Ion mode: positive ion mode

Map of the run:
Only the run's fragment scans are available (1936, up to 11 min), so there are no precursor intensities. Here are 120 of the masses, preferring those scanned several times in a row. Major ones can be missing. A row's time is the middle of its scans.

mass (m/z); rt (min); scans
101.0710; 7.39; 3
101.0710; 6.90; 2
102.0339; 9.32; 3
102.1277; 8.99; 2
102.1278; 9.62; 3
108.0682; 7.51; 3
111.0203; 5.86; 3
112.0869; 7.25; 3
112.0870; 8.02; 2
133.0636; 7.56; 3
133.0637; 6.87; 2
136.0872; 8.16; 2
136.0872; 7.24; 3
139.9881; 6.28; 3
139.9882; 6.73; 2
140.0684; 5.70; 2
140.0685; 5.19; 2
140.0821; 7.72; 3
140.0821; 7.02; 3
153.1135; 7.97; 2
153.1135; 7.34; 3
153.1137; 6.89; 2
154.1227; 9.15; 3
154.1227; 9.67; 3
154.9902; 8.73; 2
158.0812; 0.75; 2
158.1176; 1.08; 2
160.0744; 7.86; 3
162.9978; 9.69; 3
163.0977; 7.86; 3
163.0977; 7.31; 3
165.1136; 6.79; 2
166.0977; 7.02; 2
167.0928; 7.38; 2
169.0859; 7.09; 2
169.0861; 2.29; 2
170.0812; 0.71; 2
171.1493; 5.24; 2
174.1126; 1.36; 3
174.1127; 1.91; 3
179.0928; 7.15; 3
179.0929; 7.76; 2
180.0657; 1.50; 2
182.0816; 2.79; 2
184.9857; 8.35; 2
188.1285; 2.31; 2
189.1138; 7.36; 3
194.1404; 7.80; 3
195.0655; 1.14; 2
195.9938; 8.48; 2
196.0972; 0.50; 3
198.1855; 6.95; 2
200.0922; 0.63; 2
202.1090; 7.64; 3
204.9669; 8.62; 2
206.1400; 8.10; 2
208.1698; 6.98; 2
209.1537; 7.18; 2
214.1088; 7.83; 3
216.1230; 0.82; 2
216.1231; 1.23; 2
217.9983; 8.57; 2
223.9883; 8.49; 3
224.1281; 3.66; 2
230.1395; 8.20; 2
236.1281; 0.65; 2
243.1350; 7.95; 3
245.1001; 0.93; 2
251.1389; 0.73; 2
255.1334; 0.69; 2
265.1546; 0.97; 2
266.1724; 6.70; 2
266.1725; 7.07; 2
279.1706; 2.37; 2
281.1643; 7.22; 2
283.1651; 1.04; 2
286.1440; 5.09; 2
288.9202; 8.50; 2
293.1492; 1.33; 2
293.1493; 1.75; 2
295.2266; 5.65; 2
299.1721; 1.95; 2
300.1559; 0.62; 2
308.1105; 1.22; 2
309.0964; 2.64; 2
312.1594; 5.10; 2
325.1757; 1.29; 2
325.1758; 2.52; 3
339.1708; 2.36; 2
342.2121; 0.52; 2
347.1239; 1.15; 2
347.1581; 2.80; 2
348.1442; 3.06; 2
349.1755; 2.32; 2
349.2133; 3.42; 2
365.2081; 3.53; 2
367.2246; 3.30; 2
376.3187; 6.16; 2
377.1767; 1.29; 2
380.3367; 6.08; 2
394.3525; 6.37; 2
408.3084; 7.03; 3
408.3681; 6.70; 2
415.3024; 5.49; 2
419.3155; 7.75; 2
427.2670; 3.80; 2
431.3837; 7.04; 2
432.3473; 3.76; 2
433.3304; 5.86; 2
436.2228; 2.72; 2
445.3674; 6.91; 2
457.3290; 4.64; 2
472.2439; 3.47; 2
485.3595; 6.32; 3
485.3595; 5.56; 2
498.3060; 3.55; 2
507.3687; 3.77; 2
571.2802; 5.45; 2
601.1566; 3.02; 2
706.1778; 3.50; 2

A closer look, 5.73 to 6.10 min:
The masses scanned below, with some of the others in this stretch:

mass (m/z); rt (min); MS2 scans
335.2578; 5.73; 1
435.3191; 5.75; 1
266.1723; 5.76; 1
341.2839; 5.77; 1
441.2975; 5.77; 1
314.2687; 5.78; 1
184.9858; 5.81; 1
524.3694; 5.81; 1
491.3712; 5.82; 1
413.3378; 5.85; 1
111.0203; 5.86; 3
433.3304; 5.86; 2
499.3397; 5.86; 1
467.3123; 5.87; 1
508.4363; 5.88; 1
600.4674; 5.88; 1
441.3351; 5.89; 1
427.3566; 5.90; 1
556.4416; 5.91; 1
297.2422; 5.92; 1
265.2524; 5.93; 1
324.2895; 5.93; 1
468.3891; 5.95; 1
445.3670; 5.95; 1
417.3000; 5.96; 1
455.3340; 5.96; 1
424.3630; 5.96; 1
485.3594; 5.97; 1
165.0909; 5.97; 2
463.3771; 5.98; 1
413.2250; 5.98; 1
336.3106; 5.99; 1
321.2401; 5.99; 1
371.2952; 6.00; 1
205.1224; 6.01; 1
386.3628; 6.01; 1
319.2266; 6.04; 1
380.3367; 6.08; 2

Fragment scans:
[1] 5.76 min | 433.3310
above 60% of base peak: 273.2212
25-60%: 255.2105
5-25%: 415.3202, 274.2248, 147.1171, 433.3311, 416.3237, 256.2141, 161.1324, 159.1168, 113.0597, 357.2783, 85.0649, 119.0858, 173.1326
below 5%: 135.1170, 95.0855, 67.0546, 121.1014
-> [M+H]+ of C27H44O4; a weak lead is Barbourgenin, CC1C2C(CC3C4CCC5CC(O)CCC5(C)C4CCC32C)OC12CCC(CO)CO2 or something close to it. (p = 0.50).
Peak formulas, by exact mass:
433.3311 = C27H45O4+ (precursor)
415.3202 = C27H43O3+ (loss of H2O)
357.2783 = C24H37O2+ (loss of C3H8O2)
273.2212 = C19H29O+
255.2105 = C19H27+
173.1326 = C13H17+
161.1324 = C12H17+
159.1168 = C12H15+
147.1171 = C11H15+
135.1170 = C10H15+
121.1014 = C9H13+
119.0858 = C9H11+
113.0597 = C6H9O2+
95.0855 = C7H11+
85.0649 = C5H9O+
67.0546 = C5H7+

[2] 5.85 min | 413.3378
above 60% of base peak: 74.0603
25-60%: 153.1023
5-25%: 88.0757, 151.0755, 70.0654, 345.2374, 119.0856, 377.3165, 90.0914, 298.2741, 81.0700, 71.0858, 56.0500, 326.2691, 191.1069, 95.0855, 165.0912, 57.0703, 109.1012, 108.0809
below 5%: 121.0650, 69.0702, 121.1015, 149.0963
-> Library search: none. Ranked ion formulas (unconfirmed): C23H45N2O4+, score 0.60. Top candidate: [M+H]+ of C23H44N2O4. Assuming C23H45N2O4+: assigned product ions: 377.3165 C23H41N2O2+, 326.2691 C19H36NO3+, 298.2741 C18H36NO2+, 191.1069 C12H15O2+, 165.0912 C10H13O2+, 153.1023 C8H13N2O+, 151.0755 C9H11O2+, 149.0963 C10H13O+, 121.1015 C9H13+, 121.0650 C8H9O+, 119.0856 C9H11+, 109.1012 C8H13+, 108.0809 C7H10N+, 95.0855 C7H11+, 90.0914 C4H12NO+, 88.0757 C4H10NO+, 81.0700 C6H9+, 74.0603 C3H8NO+, 71.0858 C5H11+, 70.0654 C4H8N+, 69.0702 C5H9+, 57.0703 C4H9+, 56.0500 C3H6N+. Precursor loses 2 H2O to 377.3165.

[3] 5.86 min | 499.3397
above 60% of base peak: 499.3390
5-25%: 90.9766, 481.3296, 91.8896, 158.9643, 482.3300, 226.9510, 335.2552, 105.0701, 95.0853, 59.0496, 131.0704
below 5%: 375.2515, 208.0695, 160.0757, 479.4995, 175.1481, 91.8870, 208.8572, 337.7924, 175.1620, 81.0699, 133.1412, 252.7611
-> Ion formula C29H48NaO5+; adduct and structure open. This scan alone may not settle the call.

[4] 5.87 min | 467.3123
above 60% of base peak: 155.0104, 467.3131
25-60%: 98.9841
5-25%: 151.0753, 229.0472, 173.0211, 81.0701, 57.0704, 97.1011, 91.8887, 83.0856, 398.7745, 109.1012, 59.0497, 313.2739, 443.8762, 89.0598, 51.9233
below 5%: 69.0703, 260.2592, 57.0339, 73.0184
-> A weak lead: LPA 20:0, C23H47O7P, [M+H]+. (p = 0.56).
Peak formulas, by exact mass:
467.3131 = C23H48O7P+ (precursor)
313.2739 = C19H37O3+
229.0472 = C6H14O7P+
173.0211 = C3H10O6P+
155.0104 = C3H8O5P+
151.0753 = C9H11O2+
109.1012 = C8H13+
98.9841 = H4O4P+
97.1011 = C7H13+
89.0598 = C4H9O2+
83.0856 = C6H11+
81.0701 = C6H9+
69.0703 = C5H9+
59.0497 = C3H7O+
57.0704 = C4H9+
57.0339 = C3H5O+

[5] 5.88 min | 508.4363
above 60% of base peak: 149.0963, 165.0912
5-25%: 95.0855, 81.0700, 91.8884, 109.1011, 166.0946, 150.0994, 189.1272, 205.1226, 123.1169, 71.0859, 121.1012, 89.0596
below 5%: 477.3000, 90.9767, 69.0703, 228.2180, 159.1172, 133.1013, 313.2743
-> Ion formula probably C31H58NO4+. This scan alone may not settle the call. (p = 0.81).
Peak formulas, by exact mass:
313.2743 = C19H37O3+
205.1226 = C13H17O2+
189.1272 = C13H17O+
165.0912 = C10H13O2+
159.1172 = C12H15+
149.0963 = C10H13O+
133.1013 = C10H13+
123.1169 = C9H15+
121.1012 = C9H13+
109.1011 = C8H13+
95.0855 = C7H11+
81.0700 = C6H9+
71.0859 = C5H11+
69.0703 = C5H9+

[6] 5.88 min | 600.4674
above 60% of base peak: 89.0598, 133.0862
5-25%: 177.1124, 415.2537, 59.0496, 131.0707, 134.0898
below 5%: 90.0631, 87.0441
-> Likely Polidocanol, CCCCCCCCCCCCOCCOCCOCCOCCOCCOCCOCCOCCOCCO or a close isomer (C30H62O10, [M+NH4]+). (p = 0.85). Class: Organooxygen compounds.
Peak formulas, by exact mass:
415.2537 = C18H39O10+
177.1124 = C8H17O4+
133.0862 = C6H13O3+
131.0707 = C6H11O3+
89.0598 = C4H9O2+
87.0441 = C4H7O2+
59.0496 = C3H7O+

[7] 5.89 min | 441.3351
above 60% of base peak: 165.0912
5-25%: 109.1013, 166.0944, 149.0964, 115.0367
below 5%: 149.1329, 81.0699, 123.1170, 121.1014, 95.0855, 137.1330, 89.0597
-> Ion formula probably C29H45O3+. (p = 0.73). Class: Prenol lipids. This scan alone may not settle the call.
Peak formulas, by exact mass:
165.0912 = C10H13O2+
149.1329 = C11H17+
149.0964 = C10H13O+
137.1330 = C10H17+
123.1170 = C9H15+
121.1014 = C9H13+
109.1013 = C8H13+
95.0855 = C7H11+
81.0699 = C6H9+
Ranked candidates for C29H44O3 [M+H]+:
0.08 13'-hydroxy-alpha-tocotrienol, CC(=CCCC(C)=CCCC(C)=CCCC1(C)CCc2c(C)c(O)c(C)c(C)c2O1)CO
0.03 CC(C)=CCC(=O)C(C)CCCC(C)=CCCC1(C)CCc2c(C)c(O)c(C)c(C)c2O1 (in silico)
0.03 CC(=CCCC(C)=CCCC(C)CCc1c(C)c(O)c(C)c(C)c1O)CCC=C1COC1
0.86 something else

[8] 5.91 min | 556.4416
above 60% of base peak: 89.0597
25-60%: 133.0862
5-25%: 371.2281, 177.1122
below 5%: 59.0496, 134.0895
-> Likely Octaethylene glycol monododecyl ether, CCCCCCCCCCCCOCCOCCOCCOCCOCCOCCOCCOCCO or a close isomer (C28H58O9, [M+NH4]+). (p = 0.73).
Peak formulas, by exact mass:
371.2281 = C16H35O9+
177.1122 = C8H17O4+
133.0862 = C6H13O3+
89.0597 = C4H9O2+
59.0496 = C3H7O+

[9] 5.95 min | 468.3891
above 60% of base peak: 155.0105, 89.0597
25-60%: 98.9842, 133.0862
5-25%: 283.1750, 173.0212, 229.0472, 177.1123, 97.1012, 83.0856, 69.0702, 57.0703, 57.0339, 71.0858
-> C24H54NO7+; most likely C24H50O7 as [M+NH4]+. No structure assigned. Some main peaks are unassigned, so the spectrum may be mixed.

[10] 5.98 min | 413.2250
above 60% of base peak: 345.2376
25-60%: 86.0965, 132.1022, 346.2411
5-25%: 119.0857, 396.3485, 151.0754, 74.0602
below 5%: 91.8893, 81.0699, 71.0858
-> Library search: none. No confident formula. By mass alone: 132.1022 C6H14NO2+, 119.0857 C9H11+, 86.0965 C5H12N+, 74.0602 C3H8NO+. Possible markers: 86.0965 (leucine or isoleucine immonium).

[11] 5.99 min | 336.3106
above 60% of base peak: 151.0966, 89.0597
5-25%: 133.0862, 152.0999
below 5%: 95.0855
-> [M+NH4]+ of C18H38O4; a weak lead is Triethylene Glycol Monododecyl Ether, CCCCCCCCCCCCOCCOCCOCCO or something close to it. (p = 0.50). Class: Organooxygen compounds.
Peak formulas, by exact mass:
151.0966 = C6H15O4+
95.0855 = C7H11+

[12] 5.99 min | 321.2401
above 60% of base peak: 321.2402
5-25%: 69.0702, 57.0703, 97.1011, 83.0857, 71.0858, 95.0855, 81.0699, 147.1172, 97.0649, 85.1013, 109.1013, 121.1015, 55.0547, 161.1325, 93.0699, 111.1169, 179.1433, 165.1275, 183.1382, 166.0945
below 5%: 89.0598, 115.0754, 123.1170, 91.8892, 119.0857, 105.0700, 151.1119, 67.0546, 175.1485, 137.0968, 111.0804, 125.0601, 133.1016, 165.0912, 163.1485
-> C18H34NaO3+; most likely C18H34O3 as [M+Na]+. No structure assigned. This ion alone may not settle the call. (p = 0.77).
Peak formulas, by exact mass:
321.2402 = C18H34NaO3+ (precursor)
183.1382 = C11H19O2+
179.1433 = C12H19O+
175.1485 = C13H19+
165.1275 = C11H17O+
163.1485 = C12H19+
161.1325 = C12H17+
151.1119 = C10H15O+
147.1172 = C11H15+
137.0968 = C9H13O+
133.1016 = C10H13+
125.0601 = C7H9O2+
123.1170 = C9H15+
121.1015 = C9H13+
119.0857 = C9H11+
115.0754 = C6H11O2+
111.1169 = C8H15+
111.0804 = C7H11O+
109.1013 = C8H13+
105.0700 = C8H9+
97.1011 = C7H13+
97.0649 = C6H9O+
95.0855 = C7H11+
93.0699 = C7H9+
85.1013 = C6H13+
83.0857 = C6H11+
81.0699 = C6H9+
71.0858 = C5H11+
69.0702 = C5H9+
67.0546 = C5H7+
57.0703 = C4H9+
55.0547 = C4H7+

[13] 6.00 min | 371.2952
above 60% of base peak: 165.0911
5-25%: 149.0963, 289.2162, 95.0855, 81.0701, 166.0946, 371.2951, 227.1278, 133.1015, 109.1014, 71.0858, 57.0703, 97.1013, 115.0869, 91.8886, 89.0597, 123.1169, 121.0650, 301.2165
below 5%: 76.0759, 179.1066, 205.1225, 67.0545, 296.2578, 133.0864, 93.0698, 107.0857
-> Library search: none. Ranked ion formulas (unconfirmed): C25H39O2+, score 0.48. By mass alone: 149.0963 C10H13O+, 133.1015 C10H13+, 123.1169 C9H15+, 121.0650 C8H9O+, 115.0869 C5H11N2O+, 109.1014 C8H13+, 97.1013 C7H13+, 95.0855 C7H11+, 89.0597 C4H9O2+, 81.0701 C6H9+, 71.0858 C5H11+, 57.0703 C4H9+.

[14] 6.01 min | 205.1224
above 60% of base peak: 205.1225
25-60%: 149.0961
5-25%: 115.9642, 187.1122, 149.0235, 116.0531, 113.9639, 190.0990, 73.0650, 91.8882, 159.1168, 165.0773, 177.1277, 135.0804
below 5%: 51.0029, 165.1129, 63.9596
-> C13H17O2+; most likely C13H16O2 as [M+H]+. No structure assigned. (p = 0.86).
Peak formulas, by exact mass:
205.1225 = C13H17O2+ (precursor)
190.0990 = C12H14O2+•
187.1122 = C13H15O+ (loss of H2O)
177.1277 = C12H17O+ (loss of CO)
159.1168 = C12H15+ (loss of CH2O2)
149.0961 = C10H13O+ (loss of C3H4O)
135.0804 = C9H11O+ (loss of C4H6O)
73.0650 = C4H9O+
Ranked candidates for C13H16O2 [M+H]+:
0.41 2,5,7,8-tetramethyl-2H-chromen-6-ol, Cc1c(C)c2c(c(C)c1O)C=CC(C)O2
0.06 5-methoxy-2,6,7-trimethyl-2,3-dihydroinden-1-one, COc1cc2c(c(C)c1C)C(=O)C(C)C2
0.53 something else

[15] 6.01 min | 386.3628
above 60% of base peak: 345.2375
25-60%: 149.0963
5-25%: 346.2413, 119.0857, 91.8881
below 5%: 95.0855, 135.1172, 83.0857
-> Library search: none. No confident formula. By mass alone: 149.0963 C10H13O+, 119.0857 C9H11+.

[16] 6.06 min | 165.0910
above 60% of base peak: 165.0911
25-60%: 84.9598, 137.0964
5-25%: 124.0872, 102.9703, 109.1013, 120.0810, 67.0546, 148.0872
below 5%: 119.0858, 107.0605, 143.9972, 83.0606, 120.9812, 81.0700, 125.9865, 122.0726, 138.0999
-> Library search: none. No confident formula. Precursor loses CO to 137.0964, CH2O2 to 119.0858. By mass alone: 148.0872 C8H10N3+, 137.0964 C9H13O+, 124.0872 C6H10N3+, 120.0810 C8H10N+, 119.0858 C9H11+, 109.1013 C8H13+, 107.0605 C6H7N2+, 81.0700 C6H9+, 67.0546 C5H7+. Possible markers: 120.0810 (phenylalanine immonium).

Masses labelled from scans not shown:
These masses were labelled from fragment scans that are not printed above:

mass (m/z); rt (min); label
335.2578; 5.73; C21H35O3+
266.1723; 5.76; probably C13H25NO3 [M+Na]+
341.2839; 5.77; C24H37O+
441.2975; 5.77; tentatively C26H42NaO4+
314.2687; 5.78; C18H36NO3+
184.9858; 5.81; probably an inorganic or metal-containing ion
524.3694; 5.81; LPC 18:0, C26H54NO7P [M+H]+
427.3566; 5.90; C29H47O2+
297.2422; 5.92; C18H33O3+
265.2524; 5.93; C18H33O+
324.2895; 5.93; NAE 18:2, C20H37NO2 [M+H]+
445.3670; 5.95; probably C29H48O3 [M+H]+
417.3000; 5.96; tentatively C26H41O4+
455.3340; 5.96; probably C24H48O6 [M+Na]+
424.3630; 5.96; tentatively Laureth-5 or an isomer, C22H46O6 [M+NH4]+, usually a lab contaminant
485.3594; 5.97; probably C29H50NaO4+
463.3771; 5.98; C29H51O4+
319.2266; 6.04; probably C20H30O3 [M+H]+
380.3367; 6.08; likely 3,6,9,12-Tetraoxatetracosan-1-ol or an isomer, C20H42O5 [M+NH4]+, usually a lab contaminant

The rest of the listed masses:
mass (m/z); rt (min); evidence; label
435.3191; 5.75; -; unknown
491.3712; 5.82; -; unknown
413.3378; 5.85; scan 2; unknown
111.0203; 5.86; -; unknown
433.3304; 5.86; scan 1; tentatively Barbourgenin or an isomer, C27H44O4 [M+H]+
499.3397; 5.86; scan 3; probably C29H48NaO5+
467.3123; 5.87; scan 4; tentatively LPA 20:0, C23H47O7P [M+H]+
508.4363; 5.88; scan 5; tentatively C31H58NO4+
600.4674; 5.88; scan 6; likely Polidocanol or an isomer, C30H62O10 [M+NH4]+, usually a lab contaminant
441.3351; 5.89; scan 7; tentatively C29H45O3+
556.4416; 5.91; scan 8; likely Octaethylene glycol monododecyl ether or an isomer, C28H58O9 [M+NH4]+, usually a lab contaminant
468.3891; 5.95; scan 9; probably C24H50O7 [M+NH4]+ (the spectrum may be mixed), in a PEG-type series, so probably a contaminant
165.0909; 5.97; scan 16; unknown
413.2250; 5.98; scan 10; unknown
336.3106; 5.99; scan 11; tentatively Triethylene Glycol Monododecyl Ether or an isomer, C18H38O4 [M+NH4]+, usually a lab contaminant
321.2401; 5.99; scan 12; probably C18H34O3 [M+Na]+
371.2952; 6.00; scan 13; unknown
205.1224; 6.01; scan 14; probably C13H16O2 [M+H]+
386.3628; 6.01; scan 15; unknown